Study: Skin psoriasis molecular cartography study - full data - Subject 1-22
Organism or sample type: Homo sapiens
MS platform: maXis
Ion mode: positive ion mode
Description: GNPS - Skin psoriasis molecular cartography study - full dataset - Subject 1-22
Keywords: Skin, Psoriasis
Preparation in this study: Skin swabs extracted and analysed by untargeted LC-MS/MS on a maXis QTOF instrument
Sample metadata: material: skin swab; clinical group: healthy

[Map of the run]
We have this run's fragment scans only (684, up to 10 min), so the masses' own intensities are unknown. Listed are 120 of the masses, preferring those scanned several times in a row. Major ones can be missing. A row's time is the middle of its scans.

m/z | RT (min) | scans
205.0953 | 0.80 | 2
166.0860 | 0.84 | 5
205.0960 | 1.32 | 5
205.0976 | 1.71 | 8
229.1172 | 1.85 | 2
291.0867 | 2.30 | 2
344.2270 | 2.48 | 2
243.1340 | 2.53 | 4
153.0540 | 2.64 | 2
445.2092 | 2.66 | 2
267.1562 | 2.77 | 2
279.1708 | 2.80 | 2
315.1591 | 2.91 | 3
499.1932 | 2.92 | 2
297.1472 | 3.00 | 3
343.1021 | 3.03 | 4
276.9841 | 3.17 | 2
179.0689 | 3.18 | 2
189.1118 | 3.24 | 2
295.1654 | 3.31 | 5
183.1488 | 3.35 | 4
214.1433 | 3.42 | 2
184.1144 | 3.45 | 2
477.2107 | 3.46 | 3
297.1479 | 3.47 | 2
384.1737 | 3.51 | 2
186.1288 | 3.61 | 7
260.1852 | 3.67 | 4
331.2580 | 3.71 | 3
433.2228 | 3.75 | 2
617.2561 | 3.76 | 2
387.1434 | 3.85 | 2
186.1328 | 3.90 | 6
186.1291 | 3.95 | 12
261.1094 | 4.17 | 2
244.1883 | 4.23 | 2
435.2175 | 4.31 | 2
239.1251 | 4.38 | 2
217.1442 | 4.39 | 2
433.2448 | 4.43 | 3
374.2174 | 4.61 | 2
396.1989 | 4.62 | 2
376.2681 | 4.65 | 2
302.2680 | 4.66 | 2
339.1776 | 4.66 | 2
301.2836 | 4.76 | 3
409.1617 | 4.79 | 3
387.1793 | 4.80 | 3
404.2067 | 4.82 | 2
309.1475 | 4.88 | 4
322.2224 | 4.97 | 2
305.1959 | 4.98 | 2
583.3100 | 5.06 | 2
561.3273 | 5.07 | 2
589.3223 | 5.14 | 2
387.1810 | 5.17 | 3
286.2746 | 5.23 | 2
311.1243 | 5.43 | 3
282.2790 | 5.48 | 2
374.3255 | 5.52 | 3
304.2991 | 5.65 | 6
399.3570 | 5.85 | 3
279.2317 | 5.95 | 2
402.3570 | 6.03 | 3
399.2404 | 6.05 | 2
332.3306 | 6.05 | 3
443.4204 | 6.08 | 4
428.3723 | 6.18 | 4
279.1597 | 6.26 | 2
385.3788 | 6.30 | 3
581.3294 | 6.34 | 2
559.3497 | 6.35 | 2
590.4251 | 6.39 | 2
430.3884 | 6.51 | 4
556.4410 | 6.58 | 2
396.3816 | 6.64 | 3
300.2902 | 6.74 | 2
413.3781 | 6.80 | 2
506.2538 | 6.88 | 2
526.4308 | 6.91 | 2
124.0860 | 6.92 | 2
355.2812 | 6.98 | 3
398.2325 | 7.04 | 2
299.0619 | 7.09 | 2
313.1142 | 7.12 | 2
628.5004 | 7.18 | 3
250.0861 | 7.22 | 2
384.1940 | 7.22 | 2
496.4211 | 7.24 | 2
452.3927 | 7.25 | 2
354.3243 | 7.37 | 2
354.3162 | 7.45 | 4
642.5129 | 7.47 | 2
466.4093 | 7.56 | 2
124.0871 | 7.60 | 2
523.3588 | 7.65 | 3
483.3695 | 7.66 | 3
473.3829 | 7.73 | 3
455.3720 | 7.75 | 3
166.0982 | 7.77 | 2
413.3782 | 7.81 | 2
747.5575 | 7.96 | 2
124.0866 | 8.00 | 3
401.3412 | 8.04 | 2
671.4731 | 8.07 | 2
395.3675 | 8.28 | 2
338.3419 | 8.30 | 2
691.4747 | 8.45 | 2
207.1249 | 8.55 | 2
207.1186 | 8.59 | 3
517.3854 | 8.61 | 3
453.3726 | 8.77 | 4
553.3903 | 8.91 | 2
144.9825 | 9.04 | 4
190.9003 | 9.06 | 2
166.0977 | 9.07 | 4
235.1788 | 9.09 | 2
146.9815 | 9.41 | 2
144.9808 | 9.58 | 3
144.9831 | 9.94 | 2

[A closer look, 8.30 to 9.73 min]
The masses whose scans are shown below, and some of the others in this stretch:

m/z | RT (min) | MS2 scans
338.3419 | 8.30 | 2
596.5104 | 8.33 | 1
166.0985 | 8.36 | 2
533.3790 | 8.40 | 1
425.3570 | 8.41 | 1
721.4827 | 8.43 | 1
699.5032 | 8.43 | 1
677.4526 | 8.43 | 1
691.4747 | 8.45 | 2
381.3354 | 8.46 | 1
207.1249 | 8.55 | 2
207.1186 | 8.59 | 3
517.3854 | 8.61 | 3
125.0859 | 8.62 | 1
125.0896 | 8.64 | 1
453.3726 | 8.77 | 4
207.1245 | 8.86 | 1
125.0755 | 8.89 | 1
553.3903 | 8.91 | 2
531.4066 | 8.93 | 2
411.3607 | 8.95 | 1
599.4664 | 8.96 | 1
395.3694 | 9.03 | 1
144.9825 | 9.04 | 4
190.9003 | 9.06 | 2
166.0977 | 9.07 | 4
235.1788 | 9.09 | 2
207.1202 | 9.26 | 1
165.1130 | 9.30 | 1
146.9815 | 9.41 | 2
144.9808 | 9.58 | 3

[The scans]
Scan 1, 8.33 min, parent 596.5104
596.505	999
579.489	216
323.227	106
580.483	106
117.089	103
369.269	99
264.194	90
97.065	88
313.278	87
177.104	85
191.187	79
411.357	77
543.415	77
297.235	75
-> Best ion formula, uncertain: C32H70NO8+. This scan alone may not settle the call.

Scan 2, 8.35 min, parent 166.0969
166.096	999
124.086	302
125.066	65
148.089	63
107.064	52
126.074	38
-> Ion C8H12N3O+, likely [M+H]+ of C8H11N3O; structure open. Estimated probability 0.94.
Assigned peaks:
  m/z 166.096 C8H12N3O+ (precursor)
  m/z 124.086 C6H10N3+ loss of C2H2O
Candidates for C8H11N3O [M+H]+, with the chance of each:
  CC(=O)Nc1c(N)cccc1N (in silico) (10%)
  N-(2,4-diaminophenyl)acetamide, CC(=O)Nc1ccc(N)cc1N (8%)
  CC(=O)Nc1cc(C)cc(N)n1 (in silico) (3%)
  something else (79%)

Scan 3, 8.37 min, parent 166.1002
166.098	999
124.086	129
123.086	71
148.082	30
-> Best ion formula, uncertain: C6H17NO2P+. This scan alone may not settle the call.

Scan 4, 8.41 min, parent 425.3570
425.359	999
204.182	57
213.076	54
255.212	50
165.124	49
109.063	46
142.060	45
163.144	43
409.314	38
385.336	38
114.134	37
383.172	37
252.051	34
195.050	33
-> Best ion formula, uncertain: C24H50NaO4+. This ion alone may not settle the call.

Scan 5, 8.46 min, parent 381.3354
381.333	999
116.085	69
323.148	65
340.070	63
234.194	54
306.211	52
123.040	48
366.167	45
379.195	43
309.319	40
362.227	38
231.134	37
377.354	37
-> Best ion formula, uncertain: C22H46NaO3+. This ion alone may not settle the call.

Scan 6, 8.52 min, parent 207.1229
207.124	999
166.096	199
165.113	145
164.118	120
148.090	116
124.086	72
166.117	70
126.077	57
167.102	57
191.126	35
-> Best ion formula, uncertain: C10H15N4O+. Estimated probability 0.86.
Assigned peaks:
  m/z 207.124 C10H15N4O+ (precursor)
  m/z 166.096 C8H12N3O+ loss of C2H3N
  m/z 165.113 C8H13N4+ loss of C2H2O
  m/z 164.118 C9H14N3+ loss of HNCO
  m/z 124.086 C6H10N3+ loss of C4H5NO

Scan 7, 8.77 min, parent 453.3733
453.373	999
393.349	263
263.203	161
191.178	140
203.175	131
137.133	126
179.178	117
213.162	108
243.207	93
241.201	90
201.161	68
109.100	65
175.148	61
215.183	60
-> Ion C31H49O2+, likely [M+H]+ of C31H48O2; structure open.

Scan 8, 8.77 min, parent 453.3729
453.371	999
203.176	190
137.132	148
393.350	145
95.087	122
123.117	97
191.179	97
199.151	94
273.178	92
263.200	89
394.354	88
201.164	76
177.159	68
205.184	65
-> The ion is C31H49O2+.

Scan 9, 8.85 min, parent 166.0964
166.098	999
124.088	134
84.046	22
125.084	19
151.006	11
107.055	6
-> Best ion formula, uncertain: C8H12N3O+. Estimated probability 0.62.
Assigned peaks:
  m/z 166.098 C8H12N3O+ (precursor)
  m/z 124.088 C6H10N3+ loss of C2H2O

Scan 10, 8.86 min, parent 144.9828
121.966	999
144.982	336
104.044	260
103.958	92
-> Reads as inorganic or metal-containing ion. Estimated probability 0.80.

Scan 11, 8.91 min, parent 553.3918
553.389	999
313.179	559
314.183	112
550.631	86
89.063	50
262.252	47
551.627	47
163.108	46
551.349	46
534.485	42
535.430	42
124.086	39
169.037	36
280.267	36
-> Tentatively CCCCCCCCCCCCOC(=O)CCSCCC(=O)OCCCCCCC(O)CCCCC or a related isomer (C30H58O5S, [M+Na]+). This ion alone may not settle the call. Estimated probability 0.66.
Assigned peaks:
  m/z 553.389 C30H58NaO5S+ (precursor)
  m/z 313.179 C15H30NaO3S+
  m/z 163.108 C9H16NaO+

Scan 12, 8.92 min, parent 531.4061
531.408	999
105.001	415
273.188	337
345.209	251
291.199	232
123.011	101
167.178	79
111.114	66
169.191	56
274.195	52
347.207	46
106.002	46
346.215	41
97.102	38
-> Appears at about the same time as scan 11, and together they fit one molecule, C30H58O5S, as [M+Na]+ there and [M+H]+ here. [M+H]+ of C30H58O5S; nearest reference CCCCCCCCCCCCOC(=O)CCSCCC(=O)OCCCCCCC(O)CCCCC, or a close isomer. Chain isomers are possible.
Assigned peaks:
  m/z 531.408 C30H59O5S+ (precursor)
  m/z 345.209 C18H33O4S+
  m/z 291.199 C15H31O3S+
  m/z 273.188 C15H29O2S+
  m/z 167.178 C12H23+
  m/z 123.011 C3H7O3S+
  m/z 105.001 C3H5O2S+
  m/z 97.102 C7H13+

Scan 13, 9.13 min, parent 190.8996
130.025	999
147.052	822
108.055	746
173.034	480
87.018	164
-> Best ion formula, uncertain: C3HClNaO2S2+.

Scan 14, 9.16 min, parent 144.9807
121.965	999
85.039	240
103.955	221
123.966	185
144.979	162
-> Best ion formula, uncertain: C2H7ClO3P+. This scan alone may not settle the call. Much of the strong signal is not assigned to this ion.

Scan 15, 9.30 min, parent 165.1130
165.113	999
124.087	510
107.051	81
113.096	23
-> The ion is C8H13N4+. Estimated probability 0.93.
Assigned peaks:
  m/z 165.113 C8H13N4+ (precursor)
  m/z 124.087 C6H10N3+ loss of C2H3N

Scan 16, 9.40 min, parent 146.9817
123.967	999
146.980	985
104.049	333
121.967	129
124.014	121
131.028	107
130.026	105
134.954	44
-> Reads as inorganic or metal-containing ion. Estimated probability 0.80.

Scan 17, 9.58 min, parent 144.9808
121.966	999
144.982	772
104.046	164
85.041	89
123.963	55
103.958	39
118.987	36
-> Best ion formula, uncertain: C2H7ClO3P+. This scan alone may not settle the call. Much of the strong signal is not assigned to this ion.

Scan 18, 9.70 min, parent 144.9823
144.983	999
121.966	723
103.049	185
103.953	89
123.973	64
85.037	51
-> Best ion formula, uncertain: C5H2N2NaS+. This scan alone may not settle the call.

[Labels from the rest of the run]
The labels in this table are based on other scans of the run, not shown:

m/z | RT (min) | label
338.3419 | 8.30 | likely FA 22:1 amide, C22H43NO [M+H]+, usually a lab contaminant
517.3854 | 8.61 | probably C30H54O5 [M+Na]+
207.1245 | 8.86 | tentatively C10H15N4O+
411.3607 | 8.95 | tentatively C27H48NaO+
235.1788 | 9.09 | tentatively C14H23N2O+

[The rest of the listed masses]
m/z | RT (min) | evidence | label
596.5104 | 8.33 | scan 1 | tentatively C32H70NO8+
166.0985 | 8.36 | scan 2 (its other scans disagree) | probably C8H11N3O [M+H]+
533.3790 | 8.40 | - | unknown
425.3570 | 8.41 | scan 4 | tentatively C24H50NaO4+
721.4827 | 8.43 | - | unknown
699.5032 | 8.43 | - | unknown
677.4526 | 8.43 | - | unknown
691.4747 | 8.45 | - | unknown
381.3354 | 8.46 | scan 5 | tentatively C22H46NaO3+
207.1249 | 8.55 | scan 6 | tentatively C10H15N4O+
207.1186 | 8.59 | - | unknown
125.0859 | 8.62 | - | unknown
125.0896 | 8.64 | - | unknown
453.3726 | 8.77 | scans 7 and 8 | probably C31H48O2 [M+H]+
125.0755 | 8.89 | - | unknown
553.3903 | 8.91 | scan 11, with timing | probably [M+Na]+ of the molecule that gives 531.4066 (tentatively CCCCCCCCCCCCOC(=O)CCSCCC(=O)OCCCCCCC(O)CCCCC or an isomer), usually a lab contaminant
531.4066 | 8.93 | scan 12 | tentatively CCCCCCCCCCCCOC(=O)CCSCCC(=O)OCCCCCCC(O)CCCCC or an isomer, C30H58O5S [M+H]+, usually a lab contaminant
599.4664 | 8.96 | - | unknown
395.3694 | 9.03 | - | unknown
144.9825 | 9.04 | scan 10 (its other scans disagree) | probably an inorganic or metal-containing ion
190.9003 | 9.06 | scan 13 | tentatively C3HClNaO2S2+
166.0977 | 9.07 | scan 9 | tentatively C8H12N3O+
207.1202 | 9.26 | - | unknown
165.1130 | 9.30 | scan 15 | C8H13N4+
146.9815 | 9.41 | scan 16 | probably an inorganic or metal-containing ion
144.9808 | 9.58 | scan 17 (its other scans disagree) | tentatively C2H7ClO3P+ (the spectrum may be mixed)

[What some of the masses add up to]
- At 8.93 min, 2 masses probably come from one molecule, tentatively CCCCCCCCCCCCOC(=O)CCSCCC(=O)OCCCCCCC(O)CCCCC or an isomer (C30H58O5S), usually a lab contaminant: 531.4066 [M+H]+ and 553.3903 [M+Na]+.